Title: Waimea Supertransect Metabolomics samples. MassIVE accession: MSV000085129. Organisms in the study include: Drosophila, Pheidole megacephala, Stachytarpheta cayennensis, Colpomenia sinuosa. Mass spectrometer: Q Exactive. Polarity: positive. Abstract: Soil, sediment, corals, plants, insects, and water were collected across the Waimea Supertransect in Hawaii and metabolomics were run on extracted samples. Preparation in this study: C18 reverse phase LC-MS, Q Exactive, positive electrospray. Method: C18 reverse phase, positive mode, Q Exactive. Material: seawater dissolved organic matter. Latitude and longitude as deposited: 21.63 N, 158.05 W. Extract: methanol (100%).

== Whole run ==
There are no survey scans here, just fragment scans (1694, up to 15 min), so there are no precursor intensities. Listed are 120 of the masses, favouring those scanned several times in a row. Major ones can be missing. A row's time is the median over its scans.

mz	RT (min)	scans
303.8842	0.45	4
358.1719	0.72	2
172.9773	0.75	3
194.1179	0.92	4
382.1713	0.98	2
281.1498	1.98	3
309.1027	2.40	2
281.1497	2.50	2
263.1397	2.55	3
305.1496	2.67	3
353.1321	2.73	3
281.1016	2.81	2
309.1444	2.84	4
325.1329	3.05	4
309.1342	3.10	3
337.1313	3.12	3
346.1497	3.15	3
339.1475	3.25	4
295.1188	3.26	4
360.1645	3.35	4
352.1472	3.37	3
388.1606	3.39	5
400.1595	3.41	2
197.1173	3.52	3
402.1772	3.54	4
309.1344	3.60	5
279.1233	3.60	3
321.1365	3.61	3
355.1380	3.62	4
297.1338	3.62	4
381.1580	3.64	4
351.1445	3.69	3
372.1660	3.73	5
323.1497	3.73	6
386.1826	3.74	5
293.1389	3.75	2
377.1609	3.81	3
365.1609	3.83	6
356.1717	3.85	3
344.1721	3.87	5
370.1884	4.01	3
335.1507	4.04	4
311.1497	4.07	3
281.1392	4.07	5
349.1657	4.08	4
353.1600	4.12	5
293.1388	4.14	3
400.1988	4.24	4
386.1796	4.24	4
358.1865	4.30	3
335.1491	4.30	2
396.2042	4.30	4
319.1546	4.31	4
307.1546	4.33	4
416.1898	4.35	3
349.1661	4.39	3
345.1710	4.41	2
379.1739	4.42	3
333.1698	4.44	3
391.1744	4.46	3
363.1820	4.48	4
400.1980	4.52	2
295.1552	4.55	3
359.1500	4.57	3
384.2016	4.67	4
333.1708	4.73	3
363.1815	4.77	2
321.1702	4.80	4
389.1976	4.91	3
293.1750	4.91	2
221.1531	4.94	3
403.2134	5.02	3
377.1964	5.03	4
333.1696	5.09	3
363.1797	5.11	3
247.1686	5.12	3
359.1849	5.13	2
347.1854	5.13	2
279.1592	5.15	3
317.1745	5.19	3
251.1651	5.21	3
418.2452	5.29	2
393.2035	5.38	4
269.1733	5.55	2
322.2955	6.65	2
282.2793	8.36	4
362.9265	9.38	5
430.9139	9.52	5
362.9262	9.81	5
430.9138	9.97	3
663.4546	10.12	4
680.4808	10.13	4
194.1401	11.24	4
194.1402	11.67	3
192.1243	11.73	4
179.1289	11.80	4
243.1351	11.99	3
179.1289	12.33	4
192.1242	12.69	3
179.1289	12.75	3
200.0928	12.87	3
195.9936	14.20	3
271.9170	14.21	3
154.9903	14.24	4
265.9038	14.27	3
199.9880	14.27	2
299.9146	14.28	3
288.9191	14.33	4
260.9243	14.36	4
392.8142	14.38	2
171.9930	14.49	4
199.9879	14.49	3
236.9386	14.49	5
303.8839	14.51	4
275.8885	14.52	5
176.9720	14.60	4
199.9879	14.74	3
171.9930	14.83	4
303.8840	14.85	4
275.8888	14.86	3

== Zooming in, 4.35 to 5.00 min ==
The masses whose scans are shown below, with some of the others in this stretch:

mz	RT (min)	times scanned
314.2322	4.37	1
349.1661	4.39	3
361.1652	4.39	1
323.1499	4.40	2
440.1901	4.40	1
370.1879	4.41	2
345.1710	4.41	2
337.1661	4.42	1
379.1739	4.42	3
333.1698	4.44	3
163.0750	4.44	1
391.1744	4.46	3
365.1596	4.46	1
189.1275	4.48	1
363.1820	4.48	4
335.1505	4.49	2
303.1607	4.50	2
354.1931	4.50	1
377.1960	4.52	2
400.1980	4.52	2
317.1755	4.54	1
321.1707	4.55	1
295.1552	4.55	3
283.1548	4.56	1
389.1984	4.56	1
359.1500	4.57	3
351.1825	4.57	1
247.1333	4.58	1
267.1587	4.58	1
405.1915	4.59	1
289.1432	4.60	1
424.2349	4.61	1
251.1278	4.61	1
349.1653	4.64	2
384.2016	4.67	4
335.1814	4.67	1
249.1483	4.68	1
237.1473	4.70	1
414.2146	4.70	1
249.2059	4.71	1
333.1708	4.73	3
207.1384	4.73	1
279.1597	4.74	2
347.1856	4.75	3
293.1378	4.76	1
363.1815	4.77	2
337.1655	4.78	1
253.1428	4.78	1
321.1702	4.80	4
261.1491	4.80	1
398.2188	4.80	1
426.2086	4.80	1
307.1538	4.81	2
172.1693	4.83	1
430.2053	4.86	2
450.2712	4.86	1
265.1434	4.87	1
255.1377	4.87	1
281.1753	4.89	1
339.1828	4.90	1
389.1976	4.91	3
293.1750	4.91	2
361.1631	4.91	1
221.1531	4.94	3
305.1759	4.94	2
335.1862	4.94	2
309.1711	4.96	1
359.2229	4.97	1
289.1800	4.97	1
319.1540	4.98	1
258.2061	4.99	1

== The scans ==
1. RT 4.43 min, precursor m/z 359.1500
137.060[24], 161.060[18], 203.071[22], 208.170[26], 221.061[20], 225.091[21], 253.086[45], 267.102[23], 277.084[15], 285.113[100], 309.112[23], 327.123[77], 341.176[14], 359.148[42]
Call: Reads as metal adduct ion. (p = 0.54)

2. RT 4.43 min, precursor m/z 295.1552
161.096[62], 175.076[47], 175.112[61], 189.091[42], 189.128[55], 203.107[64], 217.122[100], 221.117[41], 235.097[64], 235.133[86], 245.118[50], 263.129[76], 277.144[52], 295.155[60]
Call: The ion is C16H23O5+. (p = 0.98).
Peak formulas, by exact mass: 161.096 = C11H13O+ (C5H10O4 lost) | 175.076 = C11H11O2+ (C5H12O3 lost) | 175.112 = C12H15O+ (C4H8O4 lost) | 189.091 = C12H13O2+ (C4H10O3 lost) | 189.128 = C13H17O+ (C3H6O4 lost) | 203.107 = C13H15O2+ (C3H8O3 lost) | 217.122 = C14H17O2+ (C2H6O3 lost) | 221.117 = C13H17O3+ (C3H6O2 lost) | 235.097 = C13H15O4+ (C3H8O lost) | 235.133 = C14H19O3+ (C2H4O2 lost) | 245.118 = C15H17O3+ | 263.129 = C15H19O4+ (CH4O lost) | 277.144 = C16H21O4+ (H2O lost) | 295.155 = C16H23O5+ precursor

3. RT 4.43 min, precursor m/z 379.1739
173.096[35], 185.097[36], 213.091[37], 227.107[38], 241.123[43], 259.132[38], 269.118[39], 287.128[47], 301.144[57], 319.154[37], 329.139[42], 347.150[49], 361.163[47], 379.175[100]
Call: C20H27O7+; most likely C20H26O7 as [M+H]+. No structure assigned. (p = 0.93).
Peak formulas, by exact mass: 173.096 = C12H13O+ | 185.097 = C13H13O+ (C7H14O6 lost) | 213.091 = C14H13O2+ (C6H14O5 lost) | 227.107 = C15H15O2+ (C5H12O5 lost) | 241.123 = C16H17O2+ (C4H10O5 lost) | 269.118 = C17H17O3+ | 287.128 = C17H19O4+ (C3H8O3 lost) | 301.144 = C18H21O4+ (C2H6O3 lost) | 319.154 = C18H23O5+ (C2H4O2 lost) | 329.139 = C19H21O5+ | 347.150 = C19H23O6+ (CH4O lost) | 379.175 = C20H27O7+ precursor

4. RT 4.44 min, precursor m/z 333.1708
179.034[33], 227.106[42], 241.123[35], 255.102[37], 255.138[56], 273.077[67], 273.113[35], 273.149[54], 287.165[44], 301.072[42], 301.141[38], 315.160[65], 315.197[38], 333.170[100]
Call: Best ion formula, uncertain: C19H25O5+. (p = 0.90).
Peak formulas, by exact mass: 179.034 = C9H7O4+ (C10H18O lost) | 241.123 = C16H17O2+ (C3H8O3 lost) | 255.102 = C16H15O3+ | 255.138 = C17H19O2+ (C2H6O3 lost) | 273.113 = C16H17O4+ (C3H8O lost) | 273.149 = C17H21O3+ (C2H4O2 lost) | 287.165 = C18H23O3+ (CH2O2 lost) | 315.160 = C19H23O4+ (H2O lost) | 333.170 = C19H25O5+ precursor

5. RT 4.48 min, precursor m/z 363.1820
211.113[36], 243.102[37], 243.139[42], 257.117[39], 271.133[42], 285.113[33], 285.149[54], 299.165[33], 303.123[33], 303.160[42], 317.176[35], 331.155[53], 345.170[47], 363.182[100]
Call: C20H27O6+; most likely C20H26O6 as [M+H]+. No structure assigned. (p = 0.90).
Peak formulas, by exact mass: 211.113 = C15H15O+ (C5H12O5 lost) | 243.102 = C15H15O3+ (C5H12O3 lost) | 243.139 = C16H19O2+ (C4H8O4 lost) | 257.117 = C16H17O3+ (C4H10O3 lost) | 271.133 = C17H19O3+ (C3H8O3 lost) | 285.113 = C17H17O4+ | 285.149 = C18H21O3+ (C2H6O3 lost) | 299.165 = C19H23O3+ (CH2O2 + H2O lost) | 303.123 = C17H19O5+ (C3H8O lost) | 303.160 = C18H23O4+ (C2H4O2 lost) | 317.176 = C19H25O4+ (CH2O2 lost) | 331.155 = C19H23O5+ (CH4O lost) | 345.170 = C20H25O5+ (H2O lost) | 363.182 = C20H27O6+ precursor

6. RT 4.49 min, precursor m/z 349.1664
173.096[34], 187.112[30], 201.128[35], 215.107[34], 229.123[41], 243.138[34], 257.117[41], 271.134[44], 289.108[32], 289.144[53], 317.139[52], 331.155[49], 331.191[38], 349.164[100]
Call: The ion is C19H25O6+. (p = 1.00).
Peak formulas, by exact mass: 173.096 = C12H13O+ (C7H12O5 lost) | 187.112 = C13H15O+ (C6H10O5 lost) | 201.128 = C14H17O+ (C5H8O5 lost) | 215.107 = C14H15O2+ (C5H10O4 lost) | 229.123 = C15H17O2+ (C4H8O4 lost) | 243.138 = C16H19O2+ (C3H6O4 lost) | 257.117 = C16H17O3+ (C3H8O3 lost) | 271.134 = C17H19O3+ (C2H6O3 lost) | 289.108 = C16H17O5+ (C3H8O lost) | 289.144 = C17H21O4+ (C2H4O2 lost) | 317.139 = C18H21O5+ (CH4O lost) | 331.155 = C19H23O5+ (H2O lost) | 349.164 = C19H25O6+ precursor

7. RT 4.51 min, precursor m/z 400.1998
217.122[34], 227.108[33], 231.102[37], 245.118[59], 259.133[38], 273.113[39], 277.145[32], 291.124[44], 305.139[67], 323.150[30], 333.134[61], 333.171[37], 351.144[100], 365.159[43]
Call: C19H30NO8+; most likely C19H26O8 as [M+NH4]+. No structure assigned. (p = 0.97).
Peak formulas, by exact mass: 217.122 = C14H17O2+ (C5H13NO6 lost) | 273.113 = C16H17O4+ | 277.145 = C16H21O4+ (C3H9NO4 lost) | 291.124 = C16H19O5+ | 305.139 = C17H21O5+ | 323.150 = C17H23O6+ (C2H7NO2 lost) | 333.134 = C18H21O6+ | 351.144 = C18H23O7+ | 365.159 = C19H25O7+ (H2O + NH3 lost)

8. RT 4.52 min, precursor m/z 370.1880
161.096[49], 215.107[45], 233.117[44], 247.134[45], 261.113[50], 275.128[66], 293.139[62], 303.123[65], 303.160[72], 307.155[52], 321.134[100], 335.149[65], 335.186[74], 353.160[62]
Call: C18H28NO7+; most likely C18H24O7 as [M+NH4]+. No structure assigned. (p = 0.96).
Peak formulas, by exact mass: 161.096 = C11H13O+ | 233.117 = C14H17O3+ (C4H11NO4 lost) | 247.134 = C15H19O3+ (C3H9NO4 lost) | 261.113 = C15H17O4+ | 275.128 = C16H19O4+ | 293.139 = C16H21O5+ (C2H7NO2 lost) | 303.123 = C17H19O5+ | 307.155 = C17H23O5+ (CH5NO2 lost) | 321.134 = C17H21O6+ | 335.149 = C18H23O6+ (H2O + NH3 lost) | 353.160 = C18H25O7+ (NH3 lost)

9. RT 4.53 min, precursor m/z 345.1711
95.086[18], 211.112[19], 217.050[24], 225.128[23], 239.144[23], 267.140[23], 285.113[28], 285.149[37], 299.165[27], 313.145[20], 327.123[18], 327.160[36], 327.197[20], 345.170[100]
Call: Elutes with scan 5, and the two masses fit one molecule, C20H26O6, as [M+H]+ there and [M+H-H2O]+ here. So this ion is probably C20H25O5+.
Peak formulas, by exact mass: 95.086 = C7H11+ | 211.112 = C15H15O+ (C5H10O4 lost) | 217.050 = C12H9O4+ (C8H16O lost) | 225.128 = C16H17O+ (C4H8O4 lost) | 239.144 = C17H19O+ (C3H6O4 lost) | 267.140 = C18H19O2+ (C2H6O3 lost) | 285.113 = C17H17O4+ (C3H8O lost) | 285.149 = C18H21O3+ (C2H4O2 lost) | 299.165 = C19H23O3+ (CH2O2 lost) | 313.145 = C19H21O4+ (CH4O lost) | 327.160 = C20H23O4+ (H2O lost) | 345.170 = C20H25O5+ precursor

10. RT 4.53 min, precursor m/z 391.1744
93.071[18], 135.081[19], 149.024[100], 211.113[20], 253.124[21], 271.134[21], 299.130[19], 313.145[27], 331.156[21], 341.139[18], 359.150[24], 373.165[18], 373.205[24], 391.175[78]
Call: C21H27O7+; most likely C21H26O7 as [M+H]+. No structure assigned. (p = 0.85).
Structure candidates for C21H26O7 [M+H]+, most likely first: 39% Salvinorin B, COC(=O)C1CC(O)C(=O)C2C1(C)CCC1C(=O)OC(c3ccoc3)CC12C | 15% COC1=CC(O)C2CC3OC(=O)CC4C(C)=C(OC)C(=O)C(C2(C)C1=O)C34C | 5% COC1=CCC2CC3OC(=O)CC4(O)C(C)=C(OC)C(=O)C(C2(C)C1=O)C34C (in silico) | 41% something else
Peak formulas, by exact mass: 93.071 = C7H9+ | 135.081 = C9H11O+ | 149.024 = C8H5O3+ | 211.113 = C15H15O+ (C6H12O6 lost) | 253.124 = C17H17O2+ (C4H10O5 lost) | 271.134 = C17H19O3+ (C4H8O4 lost) | 299.130 = C18H19O4+ (C3H8O3 lost) | 313.145 = C19H21O4+ (C2H6O3 lost) | 331.156 = C19H23O5+ (C2H4O2 lost) | 341.139 = C20H21O5+ | 359.150 = C20H23O6+ (CH4O lost) | 373.165 = C21H25O6+ (H2O lost) | 391.175 = C21H27O7+ precursor

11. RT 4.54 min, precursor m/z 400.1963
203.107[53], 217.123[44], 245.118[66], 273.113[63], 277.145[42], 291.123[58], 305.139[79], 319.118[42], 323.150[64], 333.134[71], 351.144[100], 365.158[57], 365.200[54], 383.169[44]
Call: C19H30NO8+; most likely C19H26O8 as [M+NH4]+. No structure assigned. (p = 0.97).
Peak formulas, by exact mass: 203.107 = C13H15O2+ (C6H15NO6 lost) | 217.123 = C14H17O2+ (C5H13NO6 lost) | 273.113 = C16H17O4+ | 277.145 = C16H21O4+ (C3H9NO4 lost) | 291.123 = C16H19O5+ | 305.139 = C17H21O5+ | 319.118 = C17H19O6+ | 323.150 = C17H23O6+ (C2H7NO2 lost) | 333.134 = C18H21O6+ | 351.144 = C18H23O7+

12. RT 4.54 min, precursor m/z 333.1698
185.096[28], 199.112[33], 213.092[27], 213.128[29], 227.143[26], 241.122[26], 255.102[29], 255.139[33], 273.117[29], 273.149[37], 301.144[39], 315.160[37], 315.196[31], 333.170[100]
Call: The ion is C19H25O5+. (p = 1.00).
Peak formulas, by exact mass: 185.096 = C13H13O+ (C6H12O4 lost) | 199.112 = C14H15O+ (C5H10O4 lost) | 213.092 = C14H13O2+ (C5H12O3 lost) | 213.128 = C15H17O+ (C4H8O4 lost) | 227.143 = C16H19O+ (C3H6O4 lost) | 241.122 = C16H17O2+ (C3H8O3 lost) | 255.102 = C16H15O3+ | 255.139 = C17H19O2+ (C2H6O3 lost) | 273.149 = C17H21O3+ (C2H4O2 lost) | 301.144 = C18H21O4+ (CH4O lost) | 315.160 = C19H23O4+ (H2O lost) | 333.170 = C19H25O5+ precursor

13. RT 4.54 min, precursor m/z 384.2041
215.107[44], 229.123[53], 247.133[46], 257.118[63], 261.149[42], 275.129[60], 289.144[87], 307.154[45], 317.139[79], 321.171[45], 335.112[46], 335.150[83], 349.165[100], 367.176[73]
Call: C19H30NO7+; most likely C19H26O7 as [M+NH4]+. No structure assigned. (p = 0.97).
Peak formulas, by exact mass: 247.133 = C15H19O3+ (C4H11NO4 lost) | 257.118 = C16H17O3+ | 261.149 = C16H21O3+ (C3H9NO4 lost) | 275.129 = C16H19O4+ | 289.144 = C17H21O4+ | 307.154 = C17H23O5+ (C2H7NO2 lost) | 317.139 = C18H21O5+ | 321.171 = C18H25O5+ (CH5NO2 lost) | 335.150 = C18H23O6+ | 349.165 = C19H25O6+ (H2O + NH3 lost) | 367.176 = C19H27O7+ (NH3 lost)

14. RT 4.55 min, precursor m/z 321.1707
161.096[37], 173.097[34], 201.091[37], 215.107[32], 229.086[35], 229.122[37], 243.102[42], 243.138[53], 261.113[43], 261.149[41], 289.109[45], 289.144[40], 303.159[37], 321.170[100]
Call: The ion is C18H25O5+. (p = 0.92).
Peak formulas, by exact mass: 161.096 = C11H13O+ (C7H12O4 lost) | 173.097 = C12H13O+ (C6H12O4 lost) | 201.091 = C13H13O2+ (C5H12O3 lost) | 215.107 = C14H15O2+ (C4H10O3 lost) | 243.102 = C15H15O3+ | 243.138 = C16H19O2+ (C2H6O3 lost) | 261.113 = C15H17O4+ (C3H8O lost) | 261.149 = C16H21O3+ (C2H4O2 lost) | 289.144 = C17H21O4+ (CH4O lost) | 303.159 = C18H23O4+ (H2O lost) | 321.170 = C18H25O5+ precursor

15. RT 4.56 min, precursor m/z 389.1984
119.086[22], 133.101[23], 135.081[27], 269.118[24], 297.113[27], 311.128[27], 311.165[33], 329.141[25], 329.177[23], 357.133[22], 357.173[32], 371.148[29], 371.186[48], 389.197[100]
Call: The ion is C22H29O6+. This scan alone may not settle the call. (p = 0.94).
Peak formulas, by exact mass: 119.086 = C9H11+ | 133.101 = C10H13+ | 135.081 = C9H11O+ | 269.118 = C17H17O3+ (C5H12O3 lost) | 311.128 = C19H19O4+ | 311.165 = C20H23O3+ (C2H6O3 lost) | 329.141 = C19H21O5+ (C3H8O lost) | 329.177 = C20H25O4+ (C2H4O2 lost) | 357.173 = C21H25O5+ (CH4O lost) | 371.186 = C22H27O5+ (H2O lost) | 389.197 = C22H29O6+ precursor

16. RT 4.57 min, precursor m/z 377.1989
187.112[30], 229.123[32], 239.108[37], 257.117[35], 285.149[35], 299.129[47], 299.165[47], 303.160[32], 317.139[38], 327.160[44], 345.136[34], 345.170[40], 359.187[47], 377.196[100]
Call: C21H29O6+; most likely C21H28O6 as [M+H]+. No structure assigned. (p = 0.86).
Peak formulas, by exact mass: 187.112 = C13H15O+ (C8H14O5 lost) | 229.123 = C15H17O2+ (C6H12O4 lost) | 257.117 = C16H17O3+ (C5H12O3 lost) | 285.149 = C18H21O3+ (C3H8O3 lost) | 299.129 = C18H19O4+ | 299.165 = C19H23O3+ (C2H6O3 lost) | 303.160 = C18H23O4+ (C3H6O2 lost) | 317.139 = C18H21O5+ (C3H8O lost) | 327.160 = C20H23O4+ | 345.170 = C20H25O5+ (CH4O lost) | 359.187 = C21H27O5+ (H2O lost) | 377.196 = C21H29O6+ precursor

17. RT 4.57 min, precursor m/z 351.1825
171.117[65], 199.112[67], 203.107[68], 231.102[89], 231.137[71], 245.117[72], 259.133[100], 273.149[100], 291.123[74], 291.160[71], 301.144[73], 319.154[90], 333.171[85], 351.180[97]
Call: C19H27O6+; most likely C19H26O6 as [M+H]+. No structure assigned. (p = 0.87).
Peak formulas, by exact mass: 171.117 = C13H15+ (C6H12O6 lost) | 199.112 = C14H15O+ (C5H12O5 lost) | 203.107 = C13H15O2+ (C6H12O4 lost) | 231.102 = C14H15O3+ (C5H12O3 lost) | 245.117 = C15H17O3+ (C4H10O3 lost) | 259.133 = C16H19O3+ (C3H8O3 lost) | 273.149 = C17H21O3+ (C2H6O3 lost) | 291.123 = C16H19O5+ (C3H8O lost) | 291.160 = C17H23O4+ (C2H4O2 lost) | 301.144 = C18H21O4+ | 319.154 = C18H23O5+ (CH4O lost) | 333.171 = C19H25O5+ (H2O lost) | 351.180 = C19H27O6+ precursor

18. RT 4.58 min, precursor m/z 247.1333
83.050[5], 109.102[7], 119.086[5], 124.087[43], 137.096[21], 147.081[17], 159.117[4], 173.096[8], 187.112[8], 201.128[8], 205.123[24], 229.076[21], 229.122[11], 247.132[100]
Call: The ion is C15H19O3+. (p = 0.99).
Peak formulas, by exact mass: 83.050 = C5H7O+ (C10H12O2 lost) | 109.102 = C8H13+ (C7H6O3 lost) | 119.086 = C9H11+ (C6H8O3 lost) | 137.096 = C9H13O+ (C6H6O2 lost) | 147.081 = C10H11O+ (C5H8O2 lost) | 159.117 = C12H15+ (C3H4O3 lost) | 173.096 = C12H13O+ (C3H6O2 lost) | 187.112 = C13H15O+ (C2H4O2 lost) | 201.128 = C14H17O+ (CH2O2 lost) | 205.123 = C13H17O2+ (C2H2O lost) | 229.122 = C15H17O2+ (H2O lost) | 247.132 = C15H19O3+ precursor

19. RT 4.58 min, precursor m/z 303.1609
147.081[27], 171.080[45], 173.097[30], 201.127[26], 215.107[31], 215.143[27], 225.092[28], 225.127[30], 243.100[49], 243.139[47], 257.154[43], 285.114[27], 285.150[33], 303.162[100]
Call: The ion is C18H23O4+. (p = 0.99).
Peak formulas, by exact mass: 147.081 = C10H11O+ (C8H12O3 lost) | 171.080 = C12H11O+ (C6H12O3 lost) | 173.097 = C12H13O+ (C6H10O3 lost) | 201.127 = C14H17O+ (C4H6O3 lost) | 215.107 = C14H15O2+ (C4H8O2 lost) | 215.143 = C15H19O+ (C3H4O3 lost) | 225.092 = C15H13O2+ | 225.127 = C16H17O+ (C2H6O3 lost) | 243.139 = C16H19O2+ (C2H4O2 lost) | 257.154 = C17H21O2+ (CH2O2 lost) | 285.150 = C18H21O3+ (H2O lost) | 303.162 = C18H23O4+ precursor

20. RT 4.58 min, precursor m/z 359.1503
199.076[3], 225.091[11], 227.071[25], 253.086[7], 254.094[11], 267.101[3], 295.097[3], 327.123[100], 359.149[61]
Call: The ion is C20H23O6+. (p = 1.00).
Peak formulas, by exact mass: 225.091 = C15H13O2+ (C5H10O4 lost) | 227.071 = C14H11O3+ (C6H12O3 lost) | 253.086 = C16H13O3+ (C4H10O3 lost) | 254.094 = C16H14O3+• | 327.123 = C19H19O5+ (CH4O lost) | 359.149 = C20H23O6+ precursor

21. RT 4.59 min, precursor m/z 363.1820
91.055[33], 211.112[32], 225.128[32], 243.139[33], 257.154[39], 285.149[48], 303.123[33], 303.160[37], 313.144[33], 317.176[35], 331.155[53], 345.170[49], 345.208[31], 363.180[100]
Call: C20H27O6+; most likely C20H26O6 as [M+H]+. No structure assigned. (p = 0.87).
Peak formulas, by exact mass: 91.055 = C7H7+ | 211.112 = C15H15O+ (C5H12O5 lost) | 225.128 = C16H17O+ (C4H10O5 lost) | 243.139 = C16H19O2+ (C4H8O4 lost) | 257.154 = C17H21O2+ (C3H6O4 lost) | 285.149 = C18H21O3+ (C2H6O3 lost) | 303.123 = C17H19O5+ (C3H8O lost) | 303.160 = C18H23O4+ (C2H4O2 lost) | 313.144 = C19H21O4+ | 317.176 = C19H25O4+ (CH2O2 lost) | 331.155 = C19H23O5+ (CH4O lost) | 345.170 = C20H25O5+ (H2O lost) | 363.180 = C20H27O6+ precursor

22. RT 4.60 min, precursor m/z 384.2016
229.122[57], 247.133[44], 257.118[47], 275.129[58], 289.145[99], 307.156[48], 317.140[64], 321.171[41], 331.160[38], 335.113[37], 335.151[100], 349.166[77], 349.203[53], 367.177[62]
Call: C19H30NO7+; most likely C19H26O7 as [M+NH4]+. No structure assigned. (p = 0.95).
Peak formulas, by exact mass: 247.133 = C15H19O3+ (C4H11NO4 lost) | 257.118 = C16H17O3+ | 275.129 = C16H19O4+ | 289.145 = C17H21O4+ | 307.156 = C17H23O5+ (C2H7NO2 lost) | 317.140 = C18H21O5+ | 321.171 = C18H25O5+ (CH5NO2 lost) | 335.151 = C18H23O6+ | 349.166 = C19H25O6+ (H2O + NH3 lost) | 367.177 = C19H27O7+ (NH3 lost)

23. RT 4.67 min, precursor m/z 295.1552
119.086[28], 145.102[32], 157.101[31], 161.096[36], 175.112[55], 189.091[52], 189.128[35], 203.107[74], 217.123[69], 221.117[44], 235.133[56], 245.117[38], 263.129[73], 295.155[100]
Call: The ion is C16H23O5+. (p = 1.00).
Peak formulas, by exact mass: 119.086 = C9H11+ (C7H12O5 lost) | 145.102 = C11H13+ (C5H10O5 lost) | 157.101 = C12H13+ (C4H10O5 lost) | 161.096 = C11H13O+ (C5H10O4 lost) | 175.112 = C12H15O+ (C4H8O4 lost) | 189.091 = C12H13O2+ (C4H10O3 lost) | 189.128 = C13H17O+ (C3H6O4 lost) | 203.107 = C13H15O2+ (C3H8O3 lost) | 217.123 = C14H17O2+ (C2H6O3 lost) | 221.117 = C13H17O3+ (C3H6O2 lost) | 235.133 = C14H19O3+ (C2H4O2 lost) | 245.117 = C15H17O3+ | 263.129 = C15H19O4+ (CH4O lost) | 295.155 = C16H23O5+ precursor

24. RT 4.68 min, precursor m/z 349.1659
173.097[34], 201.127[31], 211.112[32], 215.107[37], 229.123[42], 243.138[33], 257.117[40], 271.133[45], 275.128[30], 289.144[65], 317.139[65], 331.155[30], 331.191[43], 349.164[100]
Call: Appears at about the same time as scan 13, and the two masses fit one molecule, C19H26O7, as [M+NH4]+ there and [M+H-H2O]+ here. The ion is then C19H25O6+.
Peak formulas, by exact mass: 173.097 = C12H13O+ (C7H12O5 lost) | 201.127 = C14H17O+ (C5H8O5 lost) | 211.112 = C15H15O+ (C4H10O5 lost) | 215.107 = C14H15O2+ (C5H10O4 lost) | 229.123 = C15H17O2+ (C4H8O4 lost) | 243.138 = C16H19O2+ (C3H6O4 lost) | 257.117 = C16H17O3+ (C3H8O3 lost) | 271.133 = C17H19O3+ (C2H6O3 lost) | 275.128 = C16H19O4+ (C3H6O2 lost) | 289.144 = C17H21O4+ (C2H4O2 lost) | 317.139 = C18H21O5+ (CH4O lost) | 331.155 = C19H23O5+ (H2O lost) | 349.164 = C19H25O6+ precursor

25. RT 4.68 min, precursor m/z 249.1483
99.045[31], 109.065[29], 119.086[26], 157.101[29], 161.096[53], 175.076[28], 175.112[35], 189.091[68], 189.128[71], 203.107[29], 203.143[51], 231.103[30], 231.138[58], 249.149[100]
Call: The ion is C15H21O3+. (p = 1.00).
Peak formulas, by exact mass: 99.045 = C5H7O2+ (C10H14O lost) | 109.065 = C7H9O+ (C8H12O2 lost) | 119.086 = C9H11+ (C6H10O3 lost) | 157.101 = C12H13+ (C3H8O3 lost) | 161.096 = C11H13O+ (C4H8O2 lost) | 175.076 = C11H11O2+ (C4H10O lost) | 175.112 = C12H15O+ (C3H6O2 lost) | 189.091 = C12H13O2+ (C3H8O lost) | 189.128 = C13H17O+ (C2H4O2 lost) | 203.107 = C13H15O2+ (C2H6O lost) | 203.143 = C14H19O+ (CH2O2 lost) | 231.138 = C15H19O2+ (H2O lost) | 249.149 = C15H21O3+ precursor

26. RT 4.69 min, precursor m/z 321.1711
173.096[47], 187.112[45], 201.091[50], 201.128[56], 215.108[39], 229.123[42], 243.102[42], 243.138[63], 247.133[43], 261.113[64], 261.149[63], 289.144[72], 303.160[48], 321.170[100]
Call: C18H25O5+; most likely C18H24O5 as [M+H]+. No structure assigned. (p = 0.83).
Peak formulas, by exact mass: 173.096 = C12H13O+ (C6H12O4 lost) | 187.112 = C13H15O+ (C5H10O4 lost) | 201.091 = C13H13O2+ (C5H12O3 lost) | 201.128 = C14H17O+ (C4H8O4 lost) | 215.108 = C14H15O2+ (C4H10O3 lost) | 229.123 = C15H17O2+ (C3H8O3 lost) | 243.102 = C15H15O3+ | 243.138 = C16H19O2+ (C2H6O3 lost) | 247.133 = C15H19O3+ (C3H6O2 lost) | 261.113 = C15H17O4+ (C3H8O lost) | 261.149 = C16H21O3+ (C2H4O2 lost) | 289.144 = C17H21O4+ (CH4O lost) | 303.160 = C18H23O4+ (H2O lost) | 321.170 = C18H25O5+ precursor

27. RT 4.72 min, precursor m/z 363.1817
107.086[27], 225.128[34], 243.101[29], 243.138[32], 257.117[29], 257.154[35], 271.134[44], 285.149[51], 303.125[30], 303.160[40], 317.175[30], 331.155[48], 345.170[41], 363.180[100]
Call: C20H27O6+; most likely C20H26O6 as [M+H]+. No structure assigned. (p = 0.88).
Peak formulas, by exact mass: 107.086 = C8H11+ | 225.128 = C16H17O+ (C4H10O5 lost) | 243.101 = C15H15O3+ (C5H12O3 lost) | 243.138 = C16H19O2+ (C4H8O4 lost) | 257.117 = C16H17O3+ (C4H10O3 lost) | 257.154 = C17H21O2+ (C3H6O4 lost) | 271.134 = C17H19O3+ (C3H8O3 lost) | 285.149 = C18H21O3+ (C2H6O3 lost) | 303.125 = C17H19O5+ (C3H8O lost) | 303.160 = C18H23O4+ (C2H4O2 lost) | 317.175 = C19H25O4+ (CH2O2 lost) | 331.155 = C19H23O5+ (CH4O lost) | 345.170 = C20H25O5+ (H2O lost) | 363.180 = C20H27O6+ precursor

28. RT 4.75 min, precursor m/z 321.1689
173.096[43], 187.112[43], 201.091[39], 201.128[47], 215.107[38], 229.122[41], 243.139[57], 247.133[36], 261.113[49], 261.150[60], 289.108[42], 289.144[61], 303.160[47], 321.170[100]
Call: The ion is C18H25O5+. (p = 0.99).
Peak formulas, by exact mass: 173.096 = C12H13O+ (C6H12O4 lost) | 187.112 = C13H15O+ (C5H10O4 lost) | 201.091 = C13H13O2+ (C5H12O3 lost) | 201.128 = C14H17O+ (C4H8O4 lost) | 215.107 = C14H15O2+ (C4H10O3 lost) | 243.139 = C16H19O2+ (C2H6O3 lost) | 247.133 = C15H19O3+ (C3H6O2 lost) | 261.113 = C15H17O4+ (C3H8O lost) | 261.150 = C16H21O3+ (C2H4O2 lost) | 289.144 = C17H21O4+ (CH4O lost) | 303.160 = C18H23O4+ (H2O lost) | 321.170 = C18H25O5+ precursor

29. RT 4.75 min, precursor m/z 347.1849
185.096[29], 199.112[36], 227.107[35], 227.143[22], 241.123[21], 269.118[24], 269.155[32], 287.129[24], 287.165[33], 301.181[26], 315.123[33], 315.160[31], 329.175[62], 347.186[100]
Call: The ion is C20H27O5+. (p = 1.00).
Peak formulas, by exact mass: 185.096 = C13H13O+ (C7H14O4 lost) | 199.112 = C14H15O+ (C6H12O4 lost) | 227.107 = C15H15O2+ (C5H12O3 lost) | 241.123 = C16H17O2+ (C4H10O3 lost) | 269.118 = C17H17O3+ | 269.155 = C18H21O2+ (C2H6O3 lost) | 287.129 = C17H19O4+ (C3H8O lost) | 287.165 = C18H23O3+ (C2H4O2 lost) | 301.181 = C19H25O3+ (CH2O2 lost) | 315.160 = C19H23O4+ (CH4O lost) | 329.175 = C20H25O4+ (H2O lost) | 347.186 = C20H27O5+ precursor

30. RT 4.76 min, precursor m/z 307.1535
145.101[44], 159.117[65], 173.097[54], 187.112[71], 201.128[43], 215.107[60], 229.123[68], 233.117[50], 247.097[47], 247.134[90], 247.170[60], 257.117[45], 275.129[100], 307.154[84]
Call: The ion is C17H23O5+. (p = 0.94).
Peak formulas, by exact mass: 145.101 = C11H13+ (C6H10O5 lost) | 159.117 = C12H15+ (C5H8O5 lost) | 173.097 = C12H13O+ (C5H10O4 lost) | 187.112 = C13H15O+ (C4H8O4 lost) | 201.128 = C14H17O+ (C3H6O4 lost) | 215.107 = C14H15O2+ (C3H8O3 lost) | 229.123 = C15H17O2+ (C2H6O3 lost) | 233.117 = C14H17O3+ (C3H6O2 lost) | 247.097 = C14H15O4+ (C3H8O lost) | 247.134 = C15H19O3+ (C2H4O2 lost) | 257.117 = C16H17O3+ | 275.129 = C16H19O4+ (CH4O lost) | 307.154 = C17H23O5+ precursor

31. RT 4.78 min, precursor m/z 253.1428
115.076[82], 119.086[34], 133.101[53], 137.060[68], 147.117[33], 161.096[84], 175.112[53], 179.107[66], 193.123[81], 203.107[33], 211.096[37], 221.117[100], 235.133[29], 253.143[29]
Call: The ion is C14H21O4+. (p = 1.00).
Peak formulas, by exact mass: 115.076 = C6H11O2+ (C8H10O2 lost) | 119.086 = C9H11+ (C5H10O4 lost) | 133.101 = C10H13+ (C4H8O4 lost) | 137.060 = C8H9O2+ (C6H12O2 lost) | 147.117 = C11H15+ (C3H6O4 lost) | 161.096 = C11H13O+ (C3H8O3 lost) | 175.112 = C12H15O+ (C2H6O3 lost) | 179.107 = C11H15O2+ (C3H6O2 lost) | 193.123 = C12H17O2+ (C2H4O2 lost) | 203.107 = C13H15O2+ | 211.096 = C11H15O4+ (C3H6 lost) | 221.117 = C13H17O3+ (CH4O lost) | 235.133 = C14H19O3+ (H2O lost) | 253.143 = C14H21O4+ precursor

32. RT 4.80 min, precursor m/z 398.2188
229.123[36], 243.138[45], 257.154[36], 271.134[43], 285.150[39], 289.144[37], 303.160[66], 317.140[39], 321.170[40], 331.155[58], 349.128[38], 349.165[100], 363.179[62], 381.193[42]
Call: C20H32NO7+; most likely C20H28O7 as [M+NH4]+. No structure assigned. (p = 0.96).
Peak formulas, by exact mass: 257.154 = C17H21O2+ | 271.134 = C17H19O3+ | 285.150 = C18H21O3+ | 289.144 = C17H21O4+ | 303.160 = C18H23O4+ | 317.140 = C18H21O5+ | 321.170 = C18H25O5+ (C2H7NO2 lost) | 331.155 = C19H23O5+ | 349.165 = C19H25O6+ | 381.193 = C20H29O7+ (NH3 lost)

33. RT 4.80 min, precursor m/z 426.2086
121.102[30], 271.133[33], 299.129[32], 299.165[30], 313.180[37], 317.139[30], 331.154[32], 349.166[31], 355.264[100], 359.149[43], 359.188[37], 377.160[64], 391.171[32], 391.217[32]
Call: Low-mass fragments fit 121.102 C9H13+. No confident formula. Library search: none.

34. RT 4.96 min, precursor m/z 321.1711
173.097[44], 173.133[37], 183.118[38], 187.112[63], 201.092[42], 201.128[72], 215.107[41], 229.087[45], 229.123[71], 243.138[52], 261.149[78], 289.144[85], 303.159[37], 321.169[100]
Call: C18H25O5+; most likely C18H24O5 as [M+H]+. No structure assigned. (p = 0.83).
Peak formulas, by exact mass: 173.097 = C12H13O+ (C6H12O4 lost) | 173.133 = C13H17+ (C5H8O5 lost) | 183.118 = C14H15+ (C4H10O5 lost) | 187.112 = C13H15O+ (C5H10O4 lost) | 201.092 = C13H13O2+ (C5H12O3 lost) | 201.128 = C14H17O+ (C4H8O4 lost) | 215.107 = C14H15O2+ (C4H10O3 lost) | 229.123 = C15H17O2+ (C3H8O3 lost) | 243.138 = C16H19O2+ (C2H6O3 lost) | 261.149 = C16H21O3+ (C2H4O2 lost) | 289.144 = C17H21O4+ (CH4O lost) | 303.159 = C18H23O4+ (H2O lost) | 321.169 = C18H25O5+ precursor

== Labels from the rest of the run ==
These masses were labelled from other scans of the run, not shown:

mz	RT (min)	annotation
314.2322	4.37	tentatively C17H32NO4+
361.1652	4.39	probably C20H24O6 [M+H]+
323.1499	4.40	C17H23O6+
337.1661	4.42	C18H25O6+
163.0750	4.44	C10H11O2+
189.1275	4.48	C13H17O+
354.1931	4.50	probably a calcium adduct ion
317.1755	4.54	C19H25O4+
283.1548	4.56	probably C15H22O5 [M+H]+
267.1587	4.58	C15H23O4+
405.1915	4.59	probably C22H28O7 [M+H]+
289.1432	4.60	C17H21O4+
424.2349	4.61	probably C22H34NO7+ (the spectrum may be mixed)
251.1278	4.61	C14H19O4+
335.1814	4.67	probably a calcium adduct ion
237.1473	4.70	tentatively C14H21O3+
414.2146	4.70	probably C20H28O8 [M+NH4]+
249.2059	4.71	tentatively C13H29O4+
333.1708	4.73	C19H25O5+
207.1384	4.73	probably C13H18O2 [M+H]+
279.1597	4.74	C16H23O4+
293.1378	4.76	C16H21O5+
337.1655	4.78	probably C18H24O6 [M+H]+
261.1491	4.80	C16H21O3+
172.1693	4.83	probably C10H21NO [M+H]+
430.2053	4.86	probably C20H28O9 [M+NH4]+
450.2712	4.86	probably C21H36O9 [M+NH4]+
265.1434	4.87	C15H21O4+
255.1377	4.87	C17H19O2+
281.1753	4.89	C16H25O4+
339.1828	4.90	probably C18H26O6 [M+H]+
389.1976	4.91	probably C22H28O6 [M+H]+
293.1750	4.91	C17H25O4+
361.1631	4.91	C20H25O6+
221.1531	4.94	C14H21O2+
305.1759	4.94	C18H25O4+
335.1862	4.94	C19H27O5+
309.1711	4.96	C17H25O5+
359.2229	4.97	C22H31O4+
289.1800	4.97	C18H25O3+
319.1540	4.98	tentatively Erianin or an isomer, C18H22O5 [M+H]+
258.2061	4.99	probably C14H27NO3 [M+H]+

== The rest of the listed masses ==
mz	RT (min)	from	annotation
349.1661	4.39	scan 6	C19H25O6+
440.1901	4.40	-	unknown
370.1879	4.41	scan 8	probably C18H24O7 [M+NH4]+
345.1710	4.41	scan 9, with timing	probably [M+H-H2O]+ of the molecule that gives 363.1820 (C20H26O6)
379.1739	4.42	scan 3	probably C20H26O7 [M+H]+
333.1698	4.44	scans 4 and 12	tentatively C19H25O5+
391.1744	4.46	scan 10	probably C21H26O7 [M+H]+
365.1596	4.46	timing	probably [M+H-H2O]+ of the molecule that gives 400.1980 (C19H26O8)
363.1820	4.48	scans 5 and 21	probably C20H26O6 [M+H]+
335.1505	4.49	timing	probably [M+H-H2O]+ of the molecule that gives 370.1879 (C18H24O7)
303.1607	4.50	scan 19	C18H23O4+
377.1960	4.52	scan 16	probably C21H28O6 [M+H]+
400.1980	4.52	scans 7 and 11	probably C19H26O8 [M+NH4]+
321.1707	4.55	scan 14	C18H25O5+
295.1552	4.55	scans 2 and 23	C16H23O5+
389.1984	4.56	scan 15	probably C22H29O6+
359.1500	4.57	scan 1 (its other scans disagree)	probably a metal adduct ion
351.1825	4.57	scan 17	probably C19H26O6 [M+H]+
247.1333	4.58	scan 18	C15H19O3+
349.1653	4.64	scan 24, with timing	probably [M+H-H2O]+ of the molecule that gives 384.2016 (C19H26O7)
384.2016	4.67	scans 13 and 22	probably C19H26O7 [M+NH4]+
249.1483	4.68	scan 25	C15H21O3+
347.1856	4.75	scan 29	C20H27O5+
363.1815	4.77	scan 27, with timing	probably [M+H-H2O]+ of the molecule that gives 398.2188 (C20H28O7)
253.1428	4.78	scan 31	C14H21O4+
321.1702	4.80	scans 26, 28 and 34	probably C18H24O5 [M+H]+
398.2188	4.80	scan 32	probably C20H28O7 [M+NH4]+
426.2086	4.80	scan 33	unknown
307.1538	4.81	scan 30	C17H23O5+

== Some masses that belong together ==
- At 4.41 min, 2 masses probably come from one molecule, C18H24O7: 370.1879 [M+NH4]+ and 335.1505 [M+H-H2O]+.
- At 4.48 min, 2 masses probably come from one molecule, C20H26O6: 363.1820 [M+H]+ and 345.1710 [M+H-H2O]+.
- At 4.52 min, 2 masses probably come from one molecule, C19H26O8: 400.1980 [M+NH4]+ and 365.1596 [M+H-H2O]+.
- At 4.67 min, 2 masses probably come from one molecule, C19H26O7: 384.2016 [M+NH4]+ and 349.1653 [M+H-H2O]+.
- At 4.80 min, 2 masses probably come from one molecule, C20H28O7: 398.2188 [M+NH4]+ and 363.1815 [M+H-H2O]+.